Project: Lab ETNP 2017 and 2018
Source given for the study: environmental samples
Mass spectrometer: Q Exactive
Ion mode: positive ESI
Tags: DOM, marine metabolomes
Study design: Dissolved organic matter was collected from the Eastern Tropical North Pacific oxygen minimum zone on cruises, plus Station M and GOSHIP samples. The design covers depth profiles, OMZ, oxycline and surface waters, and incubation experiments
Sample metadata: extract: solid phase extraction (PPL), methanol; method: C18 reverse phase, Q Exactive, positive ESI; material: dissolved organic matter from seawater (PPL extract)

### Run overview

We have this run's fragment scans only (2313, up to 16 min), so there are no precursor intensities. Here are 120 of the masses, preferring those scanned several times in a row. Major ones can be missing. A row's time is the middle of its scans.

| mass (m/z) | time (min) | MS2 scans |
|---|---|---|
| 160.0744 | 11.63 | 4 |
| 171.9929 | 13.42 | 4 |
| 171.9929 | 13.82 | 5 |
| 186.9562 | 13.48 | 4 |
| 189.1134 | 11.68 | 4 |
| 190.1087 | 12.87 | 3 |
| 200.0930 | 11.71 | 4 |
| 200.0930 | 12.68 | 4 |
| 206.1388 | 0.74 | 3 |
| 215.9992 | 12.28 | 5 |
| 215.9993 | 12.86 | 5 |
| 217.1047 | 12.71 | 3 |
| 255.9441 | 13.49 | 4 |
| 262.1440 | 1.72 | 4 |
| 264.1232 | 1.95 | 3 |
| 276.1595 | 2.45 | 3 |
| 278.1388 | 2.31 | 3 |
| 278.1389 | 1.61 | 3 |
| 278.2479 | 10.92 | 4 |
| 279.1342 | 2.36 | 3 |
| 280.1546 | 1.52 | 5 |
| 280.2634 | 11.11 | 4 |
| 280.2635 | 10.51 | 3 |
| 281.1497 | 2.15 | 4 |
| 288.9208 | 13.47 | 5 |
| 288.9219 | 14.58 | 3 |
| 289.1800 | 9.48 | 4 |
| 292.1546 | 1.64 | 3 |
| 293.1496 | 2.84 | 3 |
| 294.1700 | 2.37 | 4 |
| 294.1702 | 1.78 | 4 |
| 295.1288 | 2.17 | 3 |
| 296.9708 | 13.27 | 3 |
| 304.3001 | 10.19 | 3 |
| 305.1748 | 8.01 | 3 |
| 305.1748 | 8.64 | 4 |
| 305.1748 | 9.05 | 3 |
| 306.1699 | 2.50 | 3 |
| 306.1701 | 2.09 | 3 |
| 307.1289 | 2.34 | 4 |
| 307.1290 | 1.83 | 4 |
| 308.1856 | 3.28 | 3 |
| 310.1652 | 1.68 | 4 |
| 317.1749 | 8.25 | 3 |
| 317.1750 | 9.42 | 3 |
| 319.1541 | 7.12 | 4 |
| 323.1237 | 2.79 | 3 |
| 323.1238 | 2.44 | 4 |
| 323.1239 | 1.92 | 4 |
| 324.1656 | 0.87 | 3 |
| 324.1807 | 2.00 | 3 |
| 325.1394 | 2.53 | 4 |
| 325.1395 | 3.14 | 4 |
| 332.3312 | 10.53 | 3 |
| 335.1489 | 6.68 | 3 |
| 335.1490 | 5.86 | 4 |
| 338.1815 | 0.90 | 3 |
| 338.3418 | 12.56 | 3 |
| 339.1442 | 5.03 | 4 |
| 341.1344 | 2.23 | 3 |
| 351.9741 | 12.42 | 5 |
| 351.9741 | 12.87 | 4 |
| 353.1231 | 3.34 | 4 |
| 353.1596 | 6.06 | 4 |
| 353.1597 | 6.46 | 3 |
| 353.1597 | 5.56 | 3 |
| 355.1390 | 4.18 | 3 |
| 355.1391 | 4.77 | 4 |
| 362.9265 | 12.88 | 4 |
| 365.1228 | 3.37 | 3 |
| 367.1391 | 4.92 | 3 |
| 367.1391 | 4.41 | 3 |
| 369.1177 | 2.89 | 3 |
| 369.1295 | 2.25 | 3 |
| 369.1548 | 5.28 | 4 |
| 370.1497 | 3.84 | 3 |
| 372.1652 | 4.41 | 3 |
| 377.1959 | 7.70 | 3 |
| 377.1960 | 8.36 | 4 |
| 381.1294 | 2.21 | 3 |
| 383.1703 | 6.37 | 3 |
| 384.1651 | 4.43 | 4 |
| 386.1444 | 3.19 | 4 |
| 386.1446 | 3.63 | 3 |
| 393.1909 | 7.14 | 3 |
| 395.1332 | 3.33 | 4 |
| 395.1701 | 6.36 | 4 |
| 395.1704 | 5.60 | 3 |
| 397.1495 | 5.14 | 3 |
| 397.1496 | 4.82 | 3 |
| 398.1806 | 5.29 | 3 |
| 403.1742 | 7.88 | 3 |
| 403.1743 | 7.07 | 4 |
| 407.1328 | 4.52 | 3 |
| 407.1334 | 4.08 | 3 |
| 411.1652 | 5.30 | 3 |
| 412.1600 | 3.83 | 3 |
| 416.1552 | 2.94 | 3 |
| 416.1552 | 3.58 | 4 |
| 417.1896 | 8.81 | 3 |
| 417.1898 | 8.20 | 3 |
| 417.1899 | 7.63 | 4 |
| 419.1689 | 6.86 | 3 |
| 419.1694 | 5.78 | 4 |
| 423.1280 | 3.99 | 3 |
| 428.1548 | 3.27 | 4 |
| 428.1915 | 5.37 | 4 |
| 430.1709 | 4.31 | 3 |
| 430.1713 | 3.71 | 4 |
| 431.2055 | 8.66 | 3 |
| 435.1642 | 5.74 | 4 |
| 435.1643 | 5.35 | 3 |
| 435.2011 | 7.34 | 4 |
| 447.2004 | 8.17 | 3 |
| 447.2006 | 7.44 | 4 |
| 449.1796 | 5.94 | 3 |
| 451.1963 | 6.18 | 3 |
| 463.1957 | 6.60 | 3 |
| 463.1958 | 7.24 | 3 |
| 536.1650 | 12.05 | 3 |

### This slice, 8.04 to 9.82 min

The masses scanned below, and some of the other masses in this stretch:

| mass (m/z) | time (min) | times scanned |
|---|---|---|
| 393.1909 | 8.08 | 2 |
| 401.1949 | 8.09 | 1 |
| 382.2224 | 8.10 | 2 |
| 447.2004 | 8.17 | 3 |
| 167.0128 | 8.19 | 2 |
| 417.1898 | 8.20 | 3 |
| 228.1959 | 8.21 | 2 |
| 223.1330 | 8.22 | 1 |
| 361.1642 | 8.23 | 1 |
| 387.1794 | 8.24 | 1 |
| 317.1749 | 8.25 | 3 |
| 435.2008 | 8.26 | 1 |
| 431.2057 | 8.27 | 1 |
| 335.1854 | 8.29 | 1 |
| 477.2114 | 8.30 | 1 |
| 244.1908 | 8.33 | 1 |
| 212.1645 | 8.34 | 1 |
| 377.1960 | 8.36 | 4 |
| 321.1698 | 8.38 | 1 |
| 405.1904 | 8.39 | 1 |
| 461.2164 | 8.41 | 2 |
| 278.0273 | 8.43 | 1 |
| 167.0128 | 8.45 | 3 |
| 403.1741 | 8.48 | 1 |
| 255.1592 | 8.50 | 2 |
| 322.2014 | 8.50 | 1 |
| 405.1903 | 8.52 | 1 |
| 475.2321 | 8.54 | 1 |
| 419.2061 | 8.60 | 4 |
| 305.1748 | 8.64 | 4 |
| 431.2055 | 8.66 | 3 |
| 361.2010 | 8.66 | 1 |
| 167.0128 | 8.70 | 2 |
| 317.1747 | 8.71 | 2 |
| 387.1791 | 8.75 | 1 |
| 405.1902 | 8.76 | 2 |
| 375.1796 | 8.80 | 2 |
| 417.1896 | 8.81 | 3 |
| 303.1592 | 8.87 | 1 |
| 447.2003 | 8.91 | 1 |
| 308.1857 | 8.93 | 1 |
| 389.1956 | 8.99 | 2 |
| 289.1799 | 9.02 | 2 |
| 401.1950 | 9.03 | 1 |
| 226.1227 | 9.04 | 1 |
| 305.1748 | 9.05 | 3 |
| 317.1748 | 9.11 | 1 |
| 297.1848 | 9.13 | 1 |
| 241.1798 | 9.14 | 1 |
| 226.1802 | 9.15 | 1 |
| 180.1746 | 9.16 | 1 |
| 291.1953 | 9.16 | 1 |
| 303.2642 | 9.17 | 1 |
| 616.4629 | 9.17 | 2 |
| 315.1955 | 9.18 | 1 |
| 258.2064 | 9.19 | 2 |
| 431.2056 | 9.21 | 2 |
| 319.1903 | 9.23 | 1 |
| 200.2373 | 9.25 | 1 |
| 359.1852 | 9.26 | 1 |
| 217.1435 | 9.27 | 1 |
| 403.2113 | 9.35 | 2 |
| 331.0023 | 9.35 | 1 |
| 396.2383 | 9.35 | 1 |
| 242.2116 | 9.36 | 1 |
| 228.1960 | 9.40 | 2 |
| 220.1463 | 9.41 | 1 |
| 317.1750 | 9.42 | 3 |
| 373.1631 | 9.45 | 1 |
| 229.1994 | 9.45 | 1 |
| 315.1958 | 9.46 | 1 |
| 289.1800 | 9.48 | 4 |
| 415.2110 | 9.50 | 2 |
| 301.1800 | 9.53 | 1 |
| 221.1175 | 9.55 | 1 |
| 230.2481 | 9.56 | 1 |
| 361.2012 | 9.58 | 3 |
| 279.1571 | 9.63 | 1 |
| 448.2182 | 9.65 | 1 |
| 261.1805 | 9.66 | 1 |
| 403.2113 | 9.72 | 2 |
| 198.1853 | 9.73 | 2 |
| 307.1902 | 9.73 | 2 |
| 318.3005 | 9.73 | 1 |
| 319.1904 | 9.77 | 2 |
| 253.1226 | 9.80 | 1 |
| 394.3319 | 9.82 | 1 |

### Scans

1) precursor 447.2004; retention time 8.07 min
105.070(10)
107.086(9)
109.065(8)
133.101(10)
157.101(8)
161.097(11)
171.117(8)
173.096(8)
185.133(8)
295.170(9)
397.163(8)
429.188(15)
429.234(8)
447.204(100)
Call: The ion is C24H31O8+. This scan alone may not settle the call. Estimated probability 0.94.
Assigned peaks: 105.070: C8H9+; 107.086: C8H11+; 109.065: C7H9O+; 133.101: C10H13+; 161.097: C11H13O+; 171.117: C13H15+; 185.133: C14H17+; 295.170: C20H23O2+; 447.204: C24H31O8+ precursor

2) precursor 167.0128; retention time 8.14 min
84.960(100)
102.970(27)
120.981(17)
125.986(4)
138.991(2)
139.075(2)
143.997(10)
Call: Likely inorganic or metal-containing ion. Estimated probability 0.80.

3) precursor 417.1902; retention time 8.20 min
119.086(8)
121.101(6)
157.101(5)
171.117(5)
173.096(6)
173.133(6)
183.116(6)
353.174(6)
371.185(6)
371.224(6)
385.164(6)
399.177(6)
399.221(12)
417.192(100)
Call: Best ion formula, uncertain: C23H29O7+. Estimated probability 0.81.
Assigned peaks: 119.086: C9H11+; 121.101: C9H13+; 171.117: C13H15+; 173.133: C13H17+; 183.116: C14H15+; 353.174: C22H25O4+ loss of CH2O2 + H2O; 371.185: C22H27O5+ loss of CH2O2; 385.164: C22H25O6+ loss of CH4O; 417.192: C23H29O7+ precursor

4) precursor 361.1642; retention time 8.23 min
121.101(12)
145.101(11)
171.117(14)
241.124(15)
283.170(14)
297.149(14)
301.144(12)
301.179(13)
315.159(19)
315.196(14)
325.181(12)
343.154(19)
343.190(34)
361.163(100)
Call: Likely formula C20H24O6 ([M+H]+, ion C20H25O6+). Estimated probability 0.73.
Assigned peaks: 121.101: C9H13+; 145.101: C11H13+; 171.117: C13H15+; 283.170: C19H23O2+ loss of CH2O4; 297.149: C19H21O3+ loss of CH2O2 + H2O; 301.144: C18H21O4+ loss of C2H4O2; 315.159: C19H23O4+ loss of CH2O2; 343.154: C20H23O5+ loss of H2O; 361.163: C20H25O6+ precursor

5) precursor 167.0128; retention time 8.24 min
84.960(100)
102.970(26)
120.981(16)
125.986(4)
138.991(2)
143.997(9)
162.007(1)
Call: Likely inorganic or metal-containing ion. Estimated probability 0.80.

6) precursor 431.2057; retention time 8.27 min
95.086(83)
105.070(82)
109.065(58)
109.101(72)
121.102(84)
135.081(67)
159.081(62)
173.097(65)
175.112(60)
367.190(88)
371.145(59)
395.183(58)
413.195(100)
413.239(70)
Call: Best ion formula, uncertain: C24H31O7+. Estimated probability 0.81.
Assigned peaks: 95.086: C7H11+; 105.070: C8H9+; 109.065: C7H9O+; 109.101: C8H13+; 121.102: C9H13+; 135.081: C9H11O+; 159.081: C11H11O+; 175.112: C12H15O+; 367.190: C23H27O4+ loss of CH2O2 + H2O

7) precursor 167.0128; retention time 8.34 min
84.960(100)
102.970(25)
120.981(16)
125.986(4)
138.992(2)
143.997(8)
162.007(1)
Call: Likely inorganic or metal-containing ion. Estimated probability 0.80.

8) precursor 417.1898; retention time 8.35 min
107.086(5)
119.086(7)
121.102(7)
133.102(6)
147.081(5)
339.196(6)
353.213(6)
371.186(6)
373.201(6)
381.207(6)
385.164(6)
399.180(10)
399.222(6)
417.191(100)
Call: The ion is C23H29O7+. This scan alone may not settle the call. Estimated probability 0.94.
Assigned peaks: 107.086: C8H11+; 119.086: C9H11+; 121.102: C9H13+; 133.102: C10H13+; 147.081: C10H11O+; 339.196: C22H27O3+ loss of CH2O4; 371.186: C22H27O5+ loss of CH2O2; 373.201: C22H29O5+ loss of CO2; 385.164: C22H25O6+ loss of CH4O; 399.180: C23H27O6+ loss of H2O; 417.191: C23H29O7+ precursor

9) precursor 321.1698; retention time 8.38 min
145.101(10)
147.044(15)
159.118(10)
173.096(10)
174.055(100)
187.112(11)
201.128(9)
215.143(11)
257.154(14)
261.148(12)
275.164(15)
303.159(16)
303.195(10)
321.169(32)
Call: Likely formula C18H24O5 ([M+H]+, ion C18H25O5+).

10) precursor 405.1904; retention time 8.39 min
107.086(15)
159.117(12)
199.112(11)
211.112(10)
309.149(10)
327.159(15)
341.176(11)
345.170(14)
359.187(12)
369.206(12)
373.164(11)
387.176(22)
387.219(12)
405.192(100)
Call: Likely formula C22H28O7 ([M+H]+, ion C22H29O7+). Estimated probability 0.71.
Assigned peaks: 107.086: C8H11+; 159.117: C12H15+; 199.112: C14H15O+; 211.112: C15H15O+; 309.149: C20H21O3+; 327.159: C20H23O4+ loss of C2H6O3; 345.170: C20H25O5+ loss of C2H4O2; 373.164: C21H25O6+ loss of CH4O; 405.192: C22H29O7+ precursor

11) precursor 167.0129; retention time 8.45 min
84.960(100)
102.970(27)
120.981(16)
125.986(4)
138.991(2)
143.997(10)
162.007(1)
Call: Likely inorganic or metal-containing ion. Estimated probability 0.80.

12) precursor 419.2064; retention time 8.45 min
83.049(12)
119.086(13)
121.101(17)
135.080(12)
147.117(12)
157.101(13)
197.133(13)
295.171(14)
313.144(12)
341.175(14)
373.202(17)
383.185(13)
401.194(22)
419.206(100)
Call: The ion is C23H31O7+. Estimated probability 0.99.
Assigned peaks: 83.049: C5H7O+; 119.086: C9H11+; 121.101: C9H13+; 135.080: C9H11O+; 147.117: C11H15+; 197.133: C15H17+; 313.144: C19H21O4+; 341.175: C21H25O4+ loss of C2H6O3; 373.202: C22H29O5+ loss of CH2O2; 383.185: C23H27O5+ loss of 2 H2O; 419.206: C23H31O7+ precursor

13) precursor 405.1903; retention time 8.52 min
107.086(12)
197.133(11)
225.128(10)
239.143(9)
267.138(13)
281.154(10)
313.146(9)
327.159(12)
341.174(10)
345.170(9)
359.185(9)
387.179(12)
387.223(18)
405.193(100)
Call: Likely formula C22H28O7 ([M+H]+, ion C22H29O7+). Estimated probability 0.71.
Assigned peaks: 107.086: C8H11+; 197.133: C15H17+; 225.128: C16H17O+; 239.143: C17H19O+; 267.138: C18H19O2+; 281.154: C19H21O2+; 327.159: C20H23O4+ loss of C2H6O3; 345.170: C20H25O5+ loss of C2H4O2; 359.185: C21H27O5+ loss of CH2O2; 387.179: C22H27O6+ loss of H2O; 405.193: C22H29O7+ precursor

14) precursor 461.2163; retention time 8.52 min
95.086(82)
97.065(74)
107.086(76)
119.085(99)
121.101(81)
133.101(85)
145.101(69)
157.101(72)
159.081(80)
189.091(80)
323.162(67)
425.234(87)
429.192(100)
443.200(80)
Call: Best ion formula, uncertain: C25H33O8+. Estimated probability 0.68.
Assigned peaks: 95.086: C7H11+; 97.065: C6H9O+; 107.086: C8H11+; 119.085: C9H11+; 121.101: C9H13+; 133.101: C10H13+; 145.101: C11H13+; 159.081: C11H11O+; 189.091: C12H13O2+; 429.192: C24H29O7+ loss of CH4O

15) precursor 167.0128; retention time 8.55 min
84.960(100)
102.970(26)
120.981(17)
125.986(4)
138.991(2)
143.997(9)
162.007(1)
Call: Likely inorganic or metal-containing ion. Estimated probability 0.80.

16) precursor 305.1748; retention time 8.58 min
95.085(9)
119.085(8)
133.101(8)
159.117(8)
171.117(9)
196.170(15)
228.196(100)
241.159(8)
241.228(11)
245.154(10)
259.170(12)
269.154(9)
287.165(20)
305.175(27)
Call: The ion is C18H25O4+. Some main peaks are unassigned, so the spectrum may be mixed.

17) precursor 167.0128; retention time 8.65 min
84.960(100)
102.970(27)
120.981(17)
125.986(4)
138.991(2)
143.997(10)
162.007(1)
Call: Likely inorganic or metal-containing ion. Estimated probability 0.80.

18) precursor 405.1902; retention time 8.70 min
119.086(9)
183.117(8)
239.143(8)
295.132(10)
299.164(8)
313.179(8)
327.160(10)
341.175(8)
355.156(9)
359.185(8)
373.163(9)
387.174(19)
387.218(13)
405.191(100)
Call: Best ion formula, uncertain: C22H29O7+. Estimated probability 0.81.
Assigned peaks: 119.086: C9H11+; 183.117: C14H15+; 239.143: C17H19O+; 295.132: C19H19O3+; 299.164: C19H23O3+; 313.179: C20H25O3+ loss of C2H4O4; 327.160: C20H23O4+ loss of C2H6O3; 341.175: C21H25O4+ loss of CH2O2 + H2O; 359.185: C21H27O5+ loss of CH2O2; 405.191: C22H29O7+ precursor
Possible structures for C22H28O7 [M+H]+ (probability): COC(=O)C1CC(OC)C(=O)C2C1(C)CCC1C(=O)OC(c3ccoc3)CC12C, p=0.13; COC1=CC(C)C2CC3OC(=O)C(O)C4C(C)=C(OC)C(=O)C(C2(C)C1=O)C34C, p=0.04; none of these, p=0.83

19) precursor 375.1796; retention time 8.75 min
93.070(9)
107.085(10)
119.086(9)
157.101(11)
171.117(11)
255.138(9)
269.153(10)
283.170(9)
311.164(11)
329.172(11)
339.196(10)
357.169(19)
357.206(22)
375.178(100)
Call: Best ion formula, uncertain: C21H27O6+. Estimated probability 0.79.
Assigned peaks: 93.070: C7H9+; 107.085: C8H11+; 119.086: C9H11+; 171.117: C13H15+; 255.138: C17H19O2+; 269.153: C18H21O2+; 283.170: C19H23O2+ loss of C2H4O4; 311.164: C20H23O3+ loss of CH2O2 + H2O; 357.169: C21H25O5+ loss of H2O; 375.178: C21H27O6+ precursor

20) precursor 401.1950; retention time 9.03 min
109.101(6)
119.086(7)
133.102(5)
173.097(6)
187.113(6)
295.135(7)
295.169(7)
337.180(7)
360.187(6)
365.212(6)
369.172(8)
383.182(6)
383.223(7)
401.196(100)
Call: Best ion formula, uncertain: C23H29O6+. This scan alone may not settle the call. Estimated probability 0.89.
Assigned peaks: 109.101: C8H13+; 119.086: C9H11+; 133.102: C10H13+; 295.169: C20H23O2+; 337.180: C22H25O3+ loss of CH2O2 + H2O; 401.196: C23H29O6+ precursor

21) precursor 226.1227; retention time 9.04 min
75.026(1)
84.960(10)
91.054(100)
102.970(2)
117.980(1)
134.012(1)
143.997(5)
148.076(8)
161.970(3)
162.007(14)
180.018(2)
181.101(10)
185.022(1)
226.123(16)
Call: Best ion formula, uncertain: C15H16NO+. Estimated probability 0.82.
Assigned peaks: 91.054: C7H7+; 148.076: C9H10NO+ loss of C6H6; 181.101: C14H13+ loss of CH3NO; 226.123: C15H16NO+ precursor

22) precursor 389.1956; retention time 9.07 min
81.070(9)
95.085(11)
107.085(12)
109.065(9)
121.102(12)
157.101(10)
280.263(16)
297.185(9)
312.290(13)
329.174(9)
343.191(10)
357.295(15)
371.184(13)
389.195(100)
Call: Best ion formula, uncertain: C22H29O6+. Estimated probability 0.88.
Assigned peaks: 81.070: C6H9+; 95.085: C7H11+; 107.085: C8H11+; 109.065: C7H9O+; 121.102: C9H13+; 297.185: C20H25O2+ loss of C2H4O4; 329.174: C20H25O4+ loss of C2H4O2; 343.191: C21H27O4+ loss of CH2O2; 389.195: C22H29O6+ precursor

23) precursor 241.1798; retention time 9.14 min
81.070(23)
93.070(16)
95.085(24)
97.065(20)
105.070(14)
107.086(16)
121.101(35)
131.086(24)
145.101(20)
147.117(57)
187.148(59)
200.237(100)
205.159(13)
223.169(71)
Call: The ion is C14H25O3+. Estimated probability 0.98.
Assigned peaks: 81.070: C6H9+; 93.070: C7H9+; 95.085: C7H11+; 97.065: C6H9O+; 105.070: C8H9+; 107.086: C8H11+; 121.101: C9H13+; 131.086: C10H11+; 145.101: C11H13+; 147.117: C11H15+; 187.148: C14H19+ loss of 3 H2O; 205.159: C14H21O+ loss of 2 H2O; 223.169: C14H23O2+ loss of H2O

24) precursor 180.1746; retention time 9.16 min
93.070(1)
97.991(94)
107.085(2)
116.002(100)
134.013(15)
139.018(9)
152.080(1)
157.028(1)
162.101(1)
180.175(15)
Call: The ion is C12H22N+. This scan alone may not settle the call. Some main peaks are unassigned, so the spectrum may be mixed.

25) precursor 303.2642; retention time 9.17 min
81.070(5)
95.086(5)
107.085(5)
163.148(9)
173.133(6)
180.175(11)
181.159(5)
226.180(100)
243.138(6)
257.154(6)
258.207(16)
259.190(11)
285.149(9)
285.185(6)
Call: Best ion formula, uncertain: C16H35N2O3+. Estimated probability 0.60.
Assigned peaks: 81.070: C6H9+; 95.086: C7H11+; 107.085: C8H11+; 163.148: C12H19+; 226.180: C13H24NO2+; 258.207: C14H28NO3+ loss of C2H7N

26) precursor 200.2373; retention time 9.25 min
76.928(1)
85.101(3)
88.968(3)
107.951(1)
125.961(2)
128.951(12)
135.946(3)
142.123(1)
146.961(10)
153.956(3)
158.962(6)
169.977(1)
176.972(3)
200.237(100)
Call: Best ion formula, uncertain: C13H30N+. The call may need more than this one scan.

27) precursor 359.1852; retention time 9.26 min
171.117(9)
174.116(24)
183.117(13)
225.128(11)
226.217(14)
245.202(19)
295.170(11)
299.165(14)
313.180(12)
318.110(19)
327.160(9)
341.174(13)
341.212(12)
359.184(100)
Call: The ion is C21H27O5+. Estimated probability 0.97.
Assigned peaks: 171.117: C13H15+; 183.117: C14H15+; 225.128: C16H17O+; 295.170: C20H23O2+ loss of CH2O2 + H2O; 313.180: C20H25O3+ loss of CH2O2; 327.160: C20H23O4+ loss of CH4O; 341.174: C21H25O4+ loss of H2O; 359.184: C21H27O5+ precursor
Possible structures for C21H26O5 [M+H]+ (probability): COC(=O)C1=CC=CCC2(C)CC(c3ccoc3)OC(=O)C2CCC1C, p=0.10; COC(=O)C1=CCCC2C1(C)CCC(C)C21CC(c2ccoc2)OC1=O, p=0.08; none of these, p=0.82

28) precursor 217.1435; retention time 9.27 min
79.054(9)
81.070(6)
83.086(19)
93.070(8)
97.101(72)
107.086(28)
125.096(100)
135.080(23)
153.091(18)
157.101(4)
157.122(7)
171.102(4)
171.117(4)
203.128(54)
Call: Likely Dimethyl azelate, COC(=O)CCCCCCCC(=O)OC (C11H20O4, [M+H]+). Estimated probability 0.71. Likely class: Fatty Acyls.
Assigned peaks: 79.054: C6H7+; 81.070: C6H9+; 83.086: C6H11+; 93.070: C7H9+; 97.101: C7H13+; 107.086: C8H11+; 125.096: C8H13O+ loss of C3H8O3; 135.080: C9H11O+; 153.091: C9H13O2+; 157.122: C9H17O2+ from *CCCCCCCC(=O)OC; 203.128: C10H19O4+ loss of CH2
Possible structures for C11H20O4 [M+H]+ (probability): Dimethyl azelate, COC(=O)CCCCCCCC(=O)OC, p=0.71; 10-Methoxy-10-oxodecanoic acid, COC(=O)CCCCCCCCC(=O)O, p=0.04; none of these, p=0.25

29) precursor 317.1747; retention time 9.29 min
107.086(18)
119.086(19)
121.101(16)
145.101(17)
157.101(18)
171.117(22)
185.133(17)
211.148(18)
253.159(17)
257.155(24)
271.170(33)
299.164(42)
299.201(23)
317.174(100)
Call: Likely formula C19H24O4 ([M+H]+, ion C19H25O4+). Estimated probability 0.73.
Assigned peaks: 107.086: C8H11+; 119.086: C9H11+; 121.101: C9H13+; 145.101: C11H13+; 171.117: C13H15+; 185.133: C14H17+; 211.148: C16H19+; 253.159: C18H21O+ loss of CH2O2 + H2O; 271.170: C18H23O2+ loss of CH2O2; 299.164: C19H23O3+ loss of H2O; 317.174: C19H25O4+ precursor

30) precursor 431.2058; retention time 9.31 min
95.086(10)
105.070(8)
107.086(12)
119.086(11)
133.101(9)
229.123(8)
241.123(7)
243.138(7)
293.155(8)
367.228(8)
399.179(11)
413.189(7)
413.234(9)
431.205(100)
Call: Best ion formula, uncertain: C24H31O7+. Estimated probability 0.78.
Assigned peaks: 95.086: C7H11+; 105.070: C8H9+; 107.086: C8H11+; 119.086: C9H11+; 133.101: C10H13+; 229.123: C15H17O2+; 241.123: C16H17O2+; 243.138: C16H19O2+; 431.205: C24H31O7+ precursor

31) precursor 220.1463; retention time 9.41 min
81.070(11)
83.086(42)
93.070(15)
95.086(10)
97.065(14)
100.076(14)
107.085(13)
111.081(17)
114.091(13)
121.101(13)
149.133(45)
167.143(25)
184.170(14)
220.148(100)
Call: Best ion formula, uncertain: C11H23ClNO+. Estimated probability 0.78.
Assigned peaks: 81.070: C6H9+; 83.086: C6H11+; 93.070: C7H9+; 95.086: C7H11+; 97.065: C6H9O+; 100.076: C5H10NO+; 107.085: C8H11+; 111.081: C7H11O+; 114.091: C6H12NO+; 184.170: C11H22NO+ loss of HCl; 220.148: C11H23ClNO+ precursor

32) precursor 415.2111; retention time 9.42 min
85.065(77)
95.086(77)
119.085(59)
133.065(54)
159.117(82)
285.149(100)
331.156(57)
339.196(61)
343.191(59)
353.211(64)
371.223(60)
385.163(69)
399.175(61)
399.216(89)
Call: Best ion formula, uncertain: C24H31O6+. Estimated probability 0.81.
Assigned peaks: 85.065: C5H9O+; 95.086: C7H11+; 119.085: C9H11+; 133.065: C9H9O+; 159.117: C12H15+; 285.149: C18H21O3+; 339.196: C22H27O3+ loss of C2H4O3; 343.191: C21H27O4+ loss of C3H4O2; 353.211: C23H29O3+ loss of CH2O3; 371.223: C23H31O4+ loss of CO2

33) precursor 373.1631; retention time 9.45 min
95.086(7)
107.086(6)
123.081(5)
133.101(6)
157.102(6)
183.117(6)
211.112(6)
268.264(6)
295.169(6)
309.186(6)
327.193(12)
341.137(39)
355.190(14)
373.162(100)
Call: Best ion formula, uncertain: C19H26NaO6+. This ion alone may not settle the call. Estimated probability 0.79.
Assigned peaks: 95.086: C7H11+; 107.086: C8H11+; 123.081: C8H11O+; 133.101: C10H13+; 183.117: C14H15+; 211.112: C15H15O+; 341.137: C18H22NaO5+ loss of CH4O; 373.162: C19H26NaO6+ precursor

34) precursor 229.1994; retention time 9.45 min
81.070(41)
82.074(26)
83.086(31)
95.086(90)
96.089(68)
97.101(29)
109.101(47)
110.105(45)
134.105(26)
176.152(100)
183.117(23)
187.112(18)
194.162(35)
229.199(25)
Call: The ion is C13H26NO2+. The selected precursor is its M+1 isotope peak.

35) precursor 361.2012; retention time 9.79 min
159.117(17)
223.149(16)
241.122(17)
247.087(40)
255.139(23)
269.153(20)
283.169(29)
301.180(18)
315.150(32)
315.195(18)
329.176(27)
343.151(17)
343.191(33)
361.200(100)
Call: Best ion formula, uncertain: C21H29O5+. Estimated probability 0.89.
Assigned peaks: 159.117: C12H15+; 223.149: C17H19+; 241.122: C16H17O2+; 255.139: C17H19O2+; 269.153: C18H21O2+ loss of C3H8O3; 283.169: C19H23O2+ loss of C2H6O3; 301.180: C19H25O3+ loss of C2H4O2; 315.195: C20H27O3+ loss of CH2O2; 343.191: C21H27O4+ loss of H2O; 361.200: C21H29O5+ precursor
Possible structures (probability): sarcrassin E, COC(=O)C1=CC=C(C(C)C)CCC2=CCCC(C)(OC2=O)C(=O)CC1 as [M+H]+, p=0.15; C=C1CCC(C)C(C)(CCC2=CC(OC)OC2=O)CC=CC=C1C(=O)O as [M+H]+, p=0.05; Nigakilactone a, COC1=CC(C)C2CC3OC(=O)CC4C(C)C(O)C(O)C(C2(C)C1=O)C34C as [M+H-H2O]+, p=0.03; none of these, p=0.77

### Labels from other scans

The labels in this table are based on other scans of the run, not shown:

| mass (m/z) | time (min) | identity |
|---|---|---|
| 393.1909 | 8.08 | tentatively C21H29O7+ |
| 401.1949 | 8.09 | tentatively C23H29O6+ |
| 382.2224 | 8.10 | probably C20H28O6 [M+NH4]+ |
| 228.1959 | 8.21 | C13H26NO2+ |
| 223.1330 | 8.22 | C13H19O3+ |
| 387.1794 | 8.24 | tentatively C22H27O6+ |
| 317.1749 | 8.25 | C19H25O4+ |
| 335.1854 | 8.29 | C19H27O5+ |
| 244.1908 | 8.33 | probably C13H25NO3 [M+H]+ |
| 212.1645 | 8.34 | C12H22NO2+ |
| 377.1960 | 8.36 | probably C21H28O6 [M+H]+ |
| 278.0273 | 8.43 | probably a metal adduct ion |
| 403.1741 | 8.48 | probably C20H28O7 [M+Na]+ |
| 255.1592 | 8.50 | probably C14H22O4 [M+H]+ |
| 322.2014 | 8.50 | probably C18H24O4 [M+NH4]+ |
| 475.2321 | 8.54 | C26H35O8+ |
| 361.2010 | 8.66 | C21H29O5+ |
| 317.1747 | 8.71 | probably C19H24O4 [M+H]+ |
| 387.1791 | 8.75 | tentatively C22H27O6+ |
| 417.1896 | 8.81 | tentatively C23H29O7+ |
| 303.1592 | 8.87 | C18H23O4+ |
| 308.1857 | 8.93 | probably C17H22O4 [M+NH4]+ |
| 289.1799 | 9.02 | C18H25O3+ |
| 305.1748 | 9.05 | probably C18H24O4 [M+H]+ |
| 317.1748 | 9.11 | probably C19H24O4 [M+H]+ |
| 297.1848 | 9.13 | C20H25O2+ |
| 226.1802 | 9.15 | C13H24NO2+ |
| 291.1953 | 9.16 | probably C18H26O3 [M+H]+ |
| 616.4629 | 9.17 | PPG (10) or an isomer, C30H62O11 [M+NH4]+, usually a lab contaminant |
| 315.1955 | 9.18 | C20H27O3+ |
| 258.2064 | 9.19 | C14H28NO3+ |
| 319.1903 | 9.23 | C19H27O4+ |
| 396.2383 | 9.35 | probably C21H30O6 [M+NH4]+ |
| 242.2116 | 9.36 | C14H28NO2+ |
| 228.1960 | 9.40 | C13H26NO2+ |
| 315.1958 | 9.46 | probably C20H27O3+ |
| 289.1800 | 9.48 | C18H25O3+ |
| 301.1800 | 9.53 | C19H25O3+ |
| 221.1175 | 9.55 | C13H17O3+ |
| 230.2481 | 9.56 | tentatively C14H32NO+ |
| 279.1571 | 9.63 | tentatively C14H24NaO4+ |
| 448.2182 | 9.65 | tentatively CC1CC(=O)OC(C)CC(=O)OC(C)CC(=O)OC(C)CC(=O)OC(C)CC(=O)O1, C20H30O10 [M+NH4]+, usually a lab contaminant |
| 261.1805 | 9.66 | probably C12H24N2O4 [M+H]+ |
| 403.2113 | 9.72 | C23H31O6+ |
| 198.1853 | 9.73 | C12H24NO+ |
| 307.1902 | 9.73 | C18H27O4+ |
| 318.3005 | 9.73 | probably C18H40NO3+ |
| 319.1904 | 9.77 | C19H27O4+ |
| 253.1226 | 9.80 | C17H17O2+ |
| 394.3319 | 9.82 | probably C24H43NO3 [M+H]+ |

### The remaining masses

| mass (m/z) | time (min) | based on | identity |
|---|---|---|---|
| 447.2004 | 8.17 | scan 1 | probably C24H31O8+ |
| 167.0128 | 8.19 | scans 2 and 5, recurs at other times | probably an inorganic or metal-containing ion (perhaps background, or a peak's tail) |
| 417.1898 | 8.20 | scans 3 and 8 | tentatively C23H29O7+ |
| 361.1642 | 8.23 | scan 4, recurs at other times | probably C20H24O6 [M+H]+ (perhaps background, or a peak's tail) |
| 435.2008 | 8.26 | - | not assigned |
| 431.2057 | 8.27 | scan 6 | tentatively C24H31O7+ |
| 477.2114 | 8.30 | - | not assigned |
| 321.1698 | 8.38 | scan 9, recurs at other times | probably C18H24O5 [M+H]+ (perhaps background, or a peak's tail) |
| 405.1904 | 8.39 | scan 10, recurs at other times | probably C22H28O7 [M+H]+ (perhaps background, or a peak's tail) |
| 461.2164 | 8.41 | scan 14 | tentatively C25H33O8+ |
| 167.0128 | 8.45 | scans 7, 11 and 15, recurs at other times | probably an inorganic or metal-containing ion (perhaps background, or a peak's tail) |
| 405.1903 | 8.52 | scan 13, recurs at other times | probably C22H28O7 [M+H]+ (perhaps background, or a peak's tail) |
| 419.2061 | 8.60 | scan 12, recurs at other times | C23H31O7+ (perhaps background, or a peak's tail) |
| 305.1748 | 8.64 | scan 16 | probably C18H25O4+ (the spectrum may be mixed) |
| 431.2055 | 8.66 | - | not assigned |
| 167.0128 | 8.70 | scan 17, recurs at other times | probably an inorganic or metal-containing ion (perhaps background, or a peak's tail) |
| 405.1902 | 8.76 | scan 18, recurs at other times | tentatively C22H29O7+ (perhaps background, or a peak's tail) |
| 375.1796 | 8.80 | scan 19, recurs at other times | tentatively C21H27O6+ (perhaps background, or a peak's tail) |
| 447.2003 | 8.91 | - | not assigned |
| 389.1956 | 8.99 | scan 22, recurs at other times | tentatively C22H29O6+ (perhaps background, or a peak's tail) |
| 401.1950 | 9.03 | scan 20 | tentatively C23H29O6+ |
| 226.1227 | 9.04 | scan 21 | tentatively C15H16NO+ |
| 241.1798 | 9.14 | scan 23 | C14H25O3+ |
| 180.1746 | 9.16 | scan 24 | probably C12H22N+ (the spectrum may be mixed) |
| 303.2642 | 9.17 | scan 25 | tentatively C16H35N2O3+ |
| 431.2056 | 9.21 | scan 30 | tentatively C24H31O7+ |
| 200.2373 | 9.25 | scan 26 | tentatively C13H30N+ |
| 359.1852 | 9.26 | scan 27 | C21H27O5+ |
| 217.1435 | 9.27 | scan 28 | likely Dimethyl azelate, C11H20O4 [M+H]+ |
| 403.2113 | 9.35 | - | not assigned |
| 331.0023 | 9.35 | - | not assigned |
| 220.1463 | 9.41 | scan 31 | tentatively C11H23ClNO+ |
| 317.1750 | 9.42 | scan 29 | probably C19H24O4 [M+H]+ |
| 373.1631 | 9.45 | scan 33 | tentatively C19H26NaO6+ |
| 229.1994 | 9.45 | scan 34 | perhaps an isotope peak of C13H26NO2+ |
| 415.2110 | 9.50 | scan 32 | tentatively C24H31O6+ |
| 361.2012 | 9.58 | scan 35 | tentatively C21H29O5+ |